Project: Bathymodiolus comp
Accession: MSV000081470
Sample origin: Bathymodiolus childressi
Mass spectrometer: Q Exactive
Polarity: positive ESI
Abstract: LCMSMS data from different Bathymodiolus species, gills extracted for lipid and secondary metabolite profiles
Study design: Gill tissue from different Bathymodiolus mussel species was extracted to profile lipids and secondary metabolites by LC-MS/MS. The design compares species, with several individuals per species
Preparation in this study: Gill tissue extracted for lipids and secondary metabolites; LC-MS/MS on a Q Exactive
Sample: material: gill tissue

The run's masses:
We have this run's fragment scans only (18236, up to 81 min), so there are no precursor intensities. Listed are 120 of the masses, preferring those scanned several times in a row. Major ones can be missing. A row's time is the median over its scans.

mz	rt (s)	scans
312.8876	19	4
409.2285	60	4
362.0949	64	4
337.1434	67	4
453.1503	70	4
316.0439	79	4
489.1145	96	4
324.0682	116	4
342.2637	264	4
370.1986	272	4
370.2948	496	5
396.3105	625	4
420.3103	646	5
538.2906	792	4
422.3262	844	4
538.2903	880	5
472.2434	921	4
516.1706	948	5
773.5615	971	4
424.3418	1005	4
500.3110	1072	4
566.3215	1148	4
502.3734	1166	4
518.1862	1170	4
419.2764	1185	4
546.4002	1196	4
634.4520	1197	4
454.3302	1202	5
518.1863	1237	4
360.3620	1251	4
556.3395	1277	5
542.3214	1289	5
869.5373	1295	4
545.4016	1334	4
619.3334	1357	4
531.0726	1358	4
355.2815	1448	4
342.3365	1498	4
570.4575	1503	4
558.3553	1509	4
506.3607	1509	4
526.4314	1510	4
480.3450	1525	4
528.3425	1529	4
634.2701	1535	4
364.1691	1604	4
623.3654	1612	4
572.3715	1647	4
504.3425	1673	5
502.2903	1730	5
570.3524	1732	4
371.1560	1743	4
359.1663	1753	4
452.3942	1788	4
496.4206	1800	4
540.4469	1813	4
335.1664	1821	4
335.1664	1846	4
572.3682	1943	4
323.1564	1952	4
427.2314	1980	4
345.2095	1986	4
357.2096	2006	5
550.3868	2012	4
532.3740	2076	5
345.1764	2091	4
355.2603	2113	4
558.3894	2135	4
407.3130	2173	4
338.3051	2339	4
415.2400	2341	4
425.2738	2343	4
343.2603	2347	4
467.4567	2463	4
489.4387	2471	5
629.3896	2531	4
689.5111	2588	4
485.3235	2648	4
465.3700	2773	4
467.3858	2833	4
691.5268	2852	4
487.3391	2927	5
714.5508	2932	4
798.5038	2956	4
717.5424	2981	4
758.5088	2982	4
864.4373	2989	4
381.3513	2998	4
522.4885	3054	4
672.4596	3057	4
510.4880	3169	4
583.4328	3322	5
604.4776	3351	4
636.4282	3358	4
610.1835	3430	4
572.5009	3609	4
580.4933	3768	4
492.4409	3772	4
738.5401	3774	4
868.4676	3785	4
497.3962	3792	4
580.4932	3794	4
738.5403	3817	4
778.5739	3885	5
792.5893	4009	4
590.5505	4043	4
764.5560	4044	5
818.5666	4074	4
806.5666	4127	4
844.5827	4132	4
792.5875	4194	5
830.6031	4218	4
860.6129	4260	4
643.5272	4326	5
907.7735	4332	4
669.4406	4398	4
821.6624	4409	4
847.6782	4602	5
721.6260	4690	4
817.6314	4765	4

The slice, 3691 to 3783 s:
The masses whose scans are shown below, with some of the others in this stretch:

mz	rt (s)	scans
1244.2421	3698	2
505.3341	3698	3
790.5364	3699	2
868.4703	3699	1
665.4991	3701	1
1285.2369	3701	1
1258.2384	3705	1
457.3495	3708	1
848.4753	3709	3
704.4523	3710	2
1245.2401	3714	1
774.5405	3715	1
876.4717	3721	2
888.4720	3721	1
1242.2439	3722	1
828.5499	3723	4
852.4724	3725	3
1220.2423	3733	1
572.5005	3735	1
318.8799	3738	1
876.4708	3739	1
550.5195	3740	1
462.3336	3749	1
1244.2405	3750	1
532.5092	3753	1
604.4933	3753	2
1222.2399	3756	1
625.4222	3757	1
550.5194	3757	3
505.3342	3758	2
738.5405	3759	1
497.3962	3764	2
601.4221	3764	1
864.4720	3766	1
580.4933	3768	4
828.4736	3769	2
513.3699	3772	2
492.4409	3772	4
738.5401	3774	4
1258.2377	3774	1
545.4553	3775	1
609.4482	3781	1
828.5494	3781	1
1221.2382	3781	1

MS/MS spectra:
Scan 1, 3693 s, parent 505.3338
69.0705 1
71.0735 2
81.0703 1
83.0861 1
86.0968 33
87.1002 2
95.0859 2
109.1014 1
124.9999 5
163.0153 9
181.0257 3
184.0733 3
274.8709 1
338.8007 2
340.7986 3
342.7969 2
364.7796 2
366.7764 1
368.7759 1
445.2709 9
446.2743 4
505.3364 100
Fragments with one fitting formula: 95.0859 C7H11+, 86.0968 C5H12N+. Formula: undetermined. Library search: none.

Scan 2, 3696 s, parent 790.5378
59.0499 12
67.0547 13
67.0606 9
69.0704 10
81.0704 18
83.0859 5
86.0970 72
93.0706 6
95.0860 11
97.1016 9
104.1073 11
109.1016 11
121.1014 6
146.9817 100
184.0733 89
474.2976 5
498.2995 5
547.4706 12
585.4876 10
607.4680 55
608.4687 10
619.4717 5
Likely formula C43H78NO8P ([M+Na]+, ion C43H78NNaO8P+). Class: Glycerophospholipids.
Peak assignments: 59.0499 C3H7O+; 67.0547 C5H7+; 69.0704 C5H9+; 81.0704 C6H9+; 83.0859 C6H11+; 86.0970 C5H12N+; 93.0706 C7H9+; 95.0860 C7H11+; 97.1016 C7H13+; 104.1073 C5H14NO+; 109.1016 C8H13+; 121.1014 C9H13+; 146.9817 C2H5NaO4P+; 474.2976 C22H46NNaO6P+; 498.2995 C26H45NO6P+; 547.4706 C33H64NaO4+

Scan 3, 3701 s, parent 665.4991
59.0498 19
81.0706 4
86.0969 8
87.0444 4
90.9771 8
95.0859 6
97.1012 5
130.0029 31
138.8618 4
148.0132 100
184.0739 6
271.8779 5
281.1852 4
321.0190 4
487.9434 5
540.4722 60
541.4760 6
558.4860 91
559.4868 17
Ion formula C36H71N2NaO5P+; adduct and structure open. Another ion of the same compound would help confirm this.

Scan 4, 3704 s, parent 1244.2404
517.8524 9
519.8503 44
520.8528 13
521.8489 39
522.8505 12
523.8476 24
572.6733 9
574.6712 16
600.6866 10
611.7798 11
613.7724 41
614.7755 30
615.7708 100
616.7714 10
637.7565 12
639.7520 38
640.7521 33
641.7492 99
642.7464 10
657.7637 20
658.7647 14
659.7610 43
Formula: undetermined. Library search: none.

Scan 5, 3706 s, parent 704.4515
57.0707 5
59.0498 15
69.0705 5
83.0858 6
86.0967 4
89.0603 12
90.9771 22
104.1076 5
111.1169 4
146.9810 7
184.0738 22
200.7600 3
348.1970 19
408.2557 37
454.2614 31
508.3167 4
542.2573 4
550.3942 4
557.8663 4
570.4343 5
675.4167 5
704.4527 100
Fragments with one fitting formula: 111.1169 C8H15+, 104.1076 C5H14NO+, 89.0603 C4H9O2+, 86.0967 C5H12N+, 83.0858 C6H11+, 69.0705 C5H9+, 59.0498 C3H7O+. Formula: undetermined. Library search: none.

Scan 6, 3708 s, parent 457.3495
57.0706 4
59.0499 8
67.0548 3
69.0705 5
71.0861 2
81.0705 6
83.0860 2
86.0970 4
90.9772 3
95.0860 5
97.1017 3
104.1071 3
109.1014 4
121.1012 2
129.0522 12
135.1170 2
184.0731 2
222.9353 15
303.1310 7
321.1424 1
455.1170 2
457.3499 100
Fragments with one fitting formula: 135.1170 C10H15+, 121.1012 C9H13+, 109.1014 C8H13+, 104.1071 C5H14NO+, 97.1017 C7H13+, 95.0860 C7H11+, 86.0970 C5H12N+, 83.0860 C6H11+, 81.0705 C6H9+, 71.0861 C5H11+, 69.0705 C5H9+, 67.0548 C5H7+, 57.0706 C4H9+. Formula: undetermined. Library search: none.

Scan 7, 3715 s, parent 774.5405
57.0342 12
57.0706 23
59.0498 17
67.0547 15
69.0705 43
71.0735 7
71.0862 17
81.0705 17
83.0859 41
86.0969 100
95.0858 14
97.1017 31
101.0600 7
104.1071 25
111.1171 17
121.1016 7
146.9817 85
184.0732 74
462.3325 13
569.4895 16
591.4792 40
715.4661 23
Fragments with one fitting formula: 121.1016 C9H13+, 111.1171 C8H15+, 104.1071 C5H14NO+, 101.0600 C5H9O2+, 97.1017 C7H13+, 95.0858 C7H11+, 86.0969 C5H12N+, 83.0859 C6H11+, 81.0705 C6H9+, 71.0862 C5H11+, 69.0705 C5H9+, 67.0547 C5H7+, 59.0498 C3H7O+, 57.0342 C3H5O+. Formula: undetermined. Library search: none.

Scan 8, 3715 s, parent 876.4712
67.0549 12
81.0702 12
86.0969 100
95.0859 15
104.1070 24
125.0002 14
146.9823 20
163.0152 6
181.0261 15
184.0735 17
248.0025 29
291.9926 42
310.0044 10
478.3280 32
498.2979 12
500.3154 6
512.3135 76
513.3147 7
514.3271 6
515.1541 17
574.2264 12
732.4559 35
Fragments with one fitting formula: 104.1070 C5H14NO+, 95.0859 C7H11+, 86.0969 C5H12N+, 81.0702 C6H9+, 67.0549 C5H7+. Formula: undetermined. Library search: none.

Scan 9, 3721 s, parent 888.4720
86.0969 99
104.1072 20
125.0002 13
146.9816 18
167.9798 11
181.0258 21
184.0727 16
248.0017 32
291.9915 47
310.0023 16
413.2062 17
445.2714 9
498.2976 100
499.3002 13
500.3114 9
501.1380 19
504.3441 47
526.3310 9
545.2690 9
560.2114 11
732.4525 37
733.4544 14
Fragments with one fitting formula: 104.1072 C5H14NO+, 86.0969 C5H12N+. Formula: undetermined. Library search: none.

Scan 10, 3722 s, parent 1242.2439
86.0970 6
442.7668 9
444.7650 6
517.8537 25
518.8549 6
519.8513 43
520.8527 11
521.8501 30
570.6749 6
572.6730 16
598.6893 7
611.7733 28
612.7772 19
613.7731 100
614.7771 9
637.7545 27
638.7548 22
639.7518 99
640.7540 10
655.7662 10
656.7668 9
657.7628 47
Fragments with one fitting formula: 86.0970 C5H12N+. Formula: undetermined. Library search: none.

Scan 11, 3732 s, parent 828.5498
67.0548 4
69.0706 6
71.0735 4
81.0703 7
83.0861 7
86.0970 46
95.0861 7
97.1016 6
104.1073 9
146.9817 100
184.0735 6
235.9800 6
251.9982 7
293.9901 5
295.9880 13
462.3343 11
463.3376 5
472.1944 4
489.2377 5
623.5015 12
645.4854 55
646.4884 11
Likely the lipid PC 38:6 (C46H80NO8P, [M+Na]+).
Peak assignments: 67.0548 C5H7+; 69.0706 C5H9+; 81.0703 C6H9+; 83.0861 C6H11+; 86.0970 C5H12N+; 95.0861 C7H11+; 97.1016 C7H13+; 104.1073 C5H14NO+; 146.9817 C2H5NaO4P+

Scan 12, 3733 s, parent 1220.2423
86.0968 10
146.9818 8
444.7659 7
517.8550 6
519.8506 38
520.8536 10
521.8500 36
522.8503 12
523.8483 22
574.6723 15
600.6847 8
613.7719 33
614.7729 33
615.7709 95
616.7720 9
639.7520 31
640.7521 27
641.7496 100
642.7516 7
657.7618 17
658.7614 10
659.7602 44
Fragments with one fitting formula: 86.0968 C5H12N+. Formula: undetermined. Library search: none.

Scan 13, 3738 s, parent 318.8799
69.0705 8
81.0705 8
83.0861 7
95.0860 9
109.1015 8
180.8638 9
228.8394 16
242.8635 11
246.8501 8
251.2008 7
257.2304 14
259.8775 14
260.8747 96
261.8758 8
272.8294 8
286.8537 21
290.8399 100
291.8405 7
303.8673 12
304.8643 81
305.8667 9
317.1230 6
Reads as inorganic or metal-containing ion.

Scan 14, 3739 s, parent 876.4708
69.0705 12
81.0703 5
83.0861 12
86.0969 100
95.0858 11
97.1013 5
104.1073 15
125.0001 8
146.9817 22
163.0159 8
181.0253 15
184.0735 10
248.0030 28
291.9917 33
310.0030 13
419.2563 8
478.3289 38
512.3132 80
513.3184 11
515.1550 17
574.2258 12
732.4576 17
Fragments with one fitting formula: 104.1073 C5H14NO+, 97.1013 C7H13+, 95.0858 C7H11+, 86.0969 C5H12N+, 83.0861 C6H11+, 81.0703 C6H9+, 69.0705 C5H9+. Formula: undetermined. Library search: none.

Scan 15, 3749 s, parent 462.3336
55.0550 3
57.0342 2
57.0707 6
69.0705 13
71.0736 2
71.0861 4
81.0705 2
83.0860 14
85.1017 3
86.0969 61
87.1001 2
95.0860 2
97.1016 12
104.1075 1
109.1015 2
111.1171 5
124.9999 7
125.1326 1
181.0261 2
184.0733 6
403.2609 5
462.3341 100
Fragments with one fitting formula: 111.1171 C8H15+, 97.1016 C7H13+, 86.0969 C5H12N+, 83.0860 C6H11+, 71.0861 C5H11+, 69.0705 C5H9+. Tentative formulas, best first: C24H49NO5P+, score 0.30. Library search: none.

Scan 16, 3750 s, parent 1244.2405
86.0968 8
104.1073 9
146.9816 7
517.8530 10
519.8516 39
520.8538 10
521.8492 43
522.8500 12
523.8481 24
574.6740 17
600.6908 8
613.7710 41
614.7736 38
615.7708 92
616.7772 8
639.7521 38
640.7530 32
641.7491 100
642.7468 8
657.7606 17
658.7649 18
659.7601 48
Fragments with one fitting formula: 104.1073 C5H14NO+, 86.0968 C5H12N+. Formula: undetermined. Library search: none.

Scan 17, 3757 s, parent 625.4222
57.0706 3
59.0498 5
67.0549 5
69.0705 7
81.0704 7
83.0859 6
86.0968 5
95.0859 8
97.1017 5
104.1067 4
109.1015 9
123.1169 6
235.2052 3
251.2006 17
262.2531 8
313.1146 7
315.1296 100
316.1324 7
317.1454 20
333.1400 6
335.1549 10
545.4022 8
Ion formula C37H62KO5+; adduct and structure open. Another ion of the same compound would help confirm this. Some main peaks are unassigned, so the spectrum may be mixed.

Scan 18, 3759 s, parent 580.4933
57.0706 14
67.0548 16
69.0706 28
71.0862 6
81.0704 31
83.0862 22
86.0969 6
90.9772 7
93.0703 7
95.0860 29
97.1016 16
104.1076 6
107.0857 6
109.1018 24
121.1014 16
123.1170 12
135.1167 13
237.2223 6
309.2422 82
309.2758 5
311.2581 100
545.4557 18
The fragments point to diacylglycerol: DG 16:1_16:2, C35H62O5, [M+NH4]+.
Peak assignments: 57.0706 C4H9+; 67.0548 C5H7+; 69.0706 C5H9+; 71.0862 C5H11+; 81.0704 C6H9+; 83.0862 C6H11+; 93.0703 C7H9+; 95.0860 C7H11+; 97.1016 C7H13+; 107.0857 C8H11+; 109.1018 C8H13+; 121.1014 C9H13+; 123.1170 C9H15+; 135.1167 C10H15+; 237.2223 C16H29O+; 311.2581 C19H35O3+

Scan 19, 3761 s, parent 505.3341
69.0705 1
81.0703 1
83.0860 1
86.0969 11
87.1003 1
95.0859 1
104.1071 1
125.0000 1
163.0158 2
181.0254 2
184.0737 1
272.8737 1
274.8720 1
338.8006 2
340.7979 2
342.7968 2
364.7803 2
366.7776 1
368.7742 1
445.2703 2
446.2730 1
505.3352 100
Fragments with one fitting formula: 104.1071 C5H14NO+, 95.0859 C7H11+, 86.0969 C5H12N+, 83.0860 C6H11+, 81.0703 C6H9+, 69.0705 C5H9+. Formula: undetermined. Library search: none.

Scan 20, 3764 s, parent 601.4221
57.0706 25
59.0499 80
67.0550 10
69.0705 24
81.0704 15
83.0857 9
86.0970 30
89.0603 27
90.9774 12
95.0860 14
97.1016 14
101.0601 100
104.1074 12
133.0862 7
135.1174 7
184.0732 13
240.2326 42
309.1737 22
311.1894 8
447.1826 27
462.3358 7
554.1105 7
Appears at about the same time as scan 18, and the two masses fit one molecule, C35H62O5, as [M+NH4]+ there and [M+K]+ here. Going by this scan only: Fragments with one fitting formula: 135.1174 C10H15+, 133.0862 C6H13O3+, 104.1074 C5H14NO+, 101.0601 C5H9O2+, 97.1016 C7H13+, 95.0860 C7H11+, 89.0603 C4H9O2+, 86.0970 C5H12N+, 83.0857 C6H11+, 81.0704 C6H9+, 69.0705 C5H9+. Formula: undetermined. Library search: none.

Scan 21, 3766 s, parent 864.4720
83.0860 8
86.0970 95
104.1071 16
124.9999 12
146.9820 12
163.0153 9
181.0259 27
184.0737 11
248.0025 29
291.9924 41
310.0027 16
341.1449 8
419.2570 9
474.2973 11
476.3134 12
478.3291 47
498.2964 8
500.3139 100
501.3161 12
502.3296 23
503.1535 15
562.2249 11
Fragments with one fitting formula: 104.1071 C5H14NO+, 86.0970 C5H12N+, 83.0860 C6H11+. Formula: undetermined. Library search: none.

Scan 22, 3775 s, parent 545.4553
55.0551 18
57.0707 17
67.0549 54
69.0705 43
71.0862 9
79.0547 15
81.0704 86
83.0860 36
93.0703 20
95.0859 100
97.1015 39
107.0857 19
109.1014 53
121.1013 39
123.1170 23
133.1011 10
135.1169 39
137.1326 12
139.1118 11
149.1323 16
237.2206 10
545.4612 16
Best ion formula, uncertain: C35H61O4+.
Peak assignments: 55.0551 C4H7+; 57.0707 C4H9+; 67.0549 C5H7+; 69.0705 C5H9+; 71.0862 C5H11+; 79.0547 C6H7+; 81.0704 C6H9+; 83.0860 C6H11+; 93.0703 C7H9+; 95.0859 C7H11+; 97.1015 C7H13+; 107.0857 C8H11+; 109.1014 C8H13+; 121.1013 C9H13+; 123.1170 C9H15+; 133.1011 C10H13+; 135.1169 C10H15+; 137.1326 C10H17+; 139.1118 C9H15O+; 149.1323 C11H17+; 545.4612 C35H61O4+ precursor

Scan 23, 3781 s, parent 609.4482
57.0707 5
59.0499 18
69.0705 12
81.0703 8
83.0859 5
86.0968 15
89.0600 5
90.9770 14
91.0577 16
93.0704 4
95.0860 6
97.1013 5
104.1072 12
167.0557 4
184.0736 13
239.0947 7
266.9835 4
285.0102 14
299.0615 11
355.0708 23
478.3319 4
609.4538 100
Fragments with one fitting formula: 104.1072 C5H14NO+, 97.1013 C7H13+, 95.0860 C7H11+, 93.0704 C7H9+, 89.0600 C4H9O2+, 86.0968 C5H12N+, 83.0859 C6H11+, 81.0703 C6H9+, 69.0705 C5H9+. Formula: undetermined. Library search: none.

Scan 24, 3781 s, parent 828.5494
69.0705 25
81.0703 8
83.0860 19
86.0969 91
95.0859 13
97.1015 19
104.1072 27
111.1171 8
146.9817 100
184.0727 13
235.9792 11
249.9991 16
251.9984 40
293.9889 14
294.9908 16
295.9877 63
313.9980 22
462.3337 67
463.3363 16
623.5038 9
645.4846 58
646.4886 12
Likely the lipid PC 38:6 (C46H80NO8P, [M+Na]+).
Peak assignments: 69.0705 C5H9+; 81.0703 C6H9+; 83.0860 C6H11+; 86.0969 C5H12N+; 95.0859 C7H11+; 97.1015 C7H13+; 104.1072 C5H14NO+; 111.1171 C8H15+; 146.9817 C2H5NaO4P+; 462.3337 C22H50NNaO5P+; 645.4846 C34H71NaO7P+

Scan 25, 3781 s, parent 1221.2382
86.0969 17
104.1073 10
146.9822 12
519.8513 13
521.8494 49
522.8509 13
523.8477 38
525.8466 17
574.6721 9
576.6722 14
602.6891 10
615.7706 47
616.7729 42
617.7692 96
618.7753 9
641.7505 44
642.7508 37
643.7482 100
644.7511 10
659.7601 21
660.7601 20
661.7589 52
Fragments with one fitting formula: 104.1073 C5H14NO+, 86.0969 C5H12N+. Formula: undetermined. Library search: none.

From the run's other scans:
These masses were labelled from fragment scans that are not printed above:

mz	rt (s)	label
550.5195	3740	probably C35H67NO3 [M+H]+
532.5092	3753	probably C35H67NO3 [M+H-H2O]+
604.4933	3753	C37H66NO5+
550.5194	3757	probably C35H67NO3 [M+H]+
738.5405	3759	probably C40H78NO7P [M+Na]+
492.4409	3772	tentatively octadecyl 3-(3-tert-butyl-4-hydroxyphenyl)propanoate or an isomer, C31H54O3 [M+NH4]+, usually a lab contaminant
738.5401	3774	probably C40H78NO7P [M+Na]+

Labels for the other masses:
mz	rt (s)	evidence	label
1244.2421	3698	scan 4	no label
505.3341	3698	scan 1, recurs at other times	no label (perhaps background, or a peak's tail)
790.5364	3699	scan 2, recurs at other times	probably C43H78NO8P [M+Na]+ (perhaps background, or a peak's tail)
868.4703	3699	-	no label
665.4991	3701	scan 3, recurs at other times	probably C36H71N2NaO5P+ (perhaps background, or a peak's tail)
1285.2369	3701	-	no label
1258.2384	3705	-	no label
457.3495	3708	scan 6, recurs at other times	no label (perhaps background, or a peak's tail)
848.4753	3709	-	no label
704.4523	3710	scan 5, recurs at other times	no label (perhaps background, or a peak's tail)
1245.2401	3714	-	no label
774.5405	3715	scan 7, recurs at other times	no label (perhaps background, or a peak's tail)
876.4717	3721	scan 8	no label
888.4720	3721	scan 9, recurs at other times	no label (perhaps background, or a peak's tail)
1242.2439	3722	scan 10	no label
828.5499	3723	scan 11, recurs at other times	likely PC 38:6, C46H80NO8P [M+Na]+ (perhaps background, or a peak's tail)
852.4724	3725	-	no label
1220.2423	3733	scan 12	no label
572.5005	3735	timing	probably [M+Na]+ of the molecule that gives 550.5195 (C35H67NO3)
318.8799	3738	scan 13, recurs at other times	probably an inorganic or metal-containing ion (perhaps background, or a peak's tail)
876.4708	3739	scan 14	no label
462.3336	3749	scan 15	no label
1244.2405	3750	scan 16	no label
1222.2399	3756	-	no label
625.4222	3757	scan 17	probably C37H62KO5+ (the spectrum may be mixed)
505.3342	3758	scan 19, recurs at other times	no label (perhaps background, or a peak's tail)
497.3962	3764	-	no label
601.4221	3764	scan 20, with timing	probably [M+K]+ of the molecule that gives 580.4933 (DG 16:1_16:2)
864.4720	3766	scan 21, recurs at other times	no label (perhaps background, or a peak's tail)
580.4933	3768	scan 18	DG 16:1_16:2, C35H62O5 [M+NH4]+
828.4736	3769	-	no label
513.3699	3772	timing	probably [M+K]+ of the molecule that gives 492.4409 (C31H54O3), usually a lab contaminant
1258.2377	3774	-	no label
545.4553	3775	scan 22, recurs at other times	tentatively C35H61O4+ (perhaps background, or a peak's tail)
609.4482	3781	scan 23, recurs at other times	no label (perhaps background, or a peak's tail)
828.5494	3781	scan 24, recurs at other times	likely PC 38:6, C46H80NO8P [M+Na]+ (perhaps background, or a peak's tail)
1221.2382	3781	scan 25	no label

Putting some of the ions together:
- At 3740 s, 2 masses probably come from one molecule, C35H67NO3: 550.5195 [M+H]+ and 572.5005 [M+Na]+.
- At 3768 s, 2 masses probably come from one molecule, DG 16:1_16:2 (C35H62O5): 580.4933 [M+NH4]+ and 601.4221 [M+K]+.
- At 3772 s, 2 masses probably come from one molecule, tentatively octadecyl 3-(3-tert-butyl-4-hydroxyphenyl)propanoate or an isomer (C31H54O3), usually a lab contaminant: 492.4409 [M+NH4]+ and 513.3699 [M+K]+.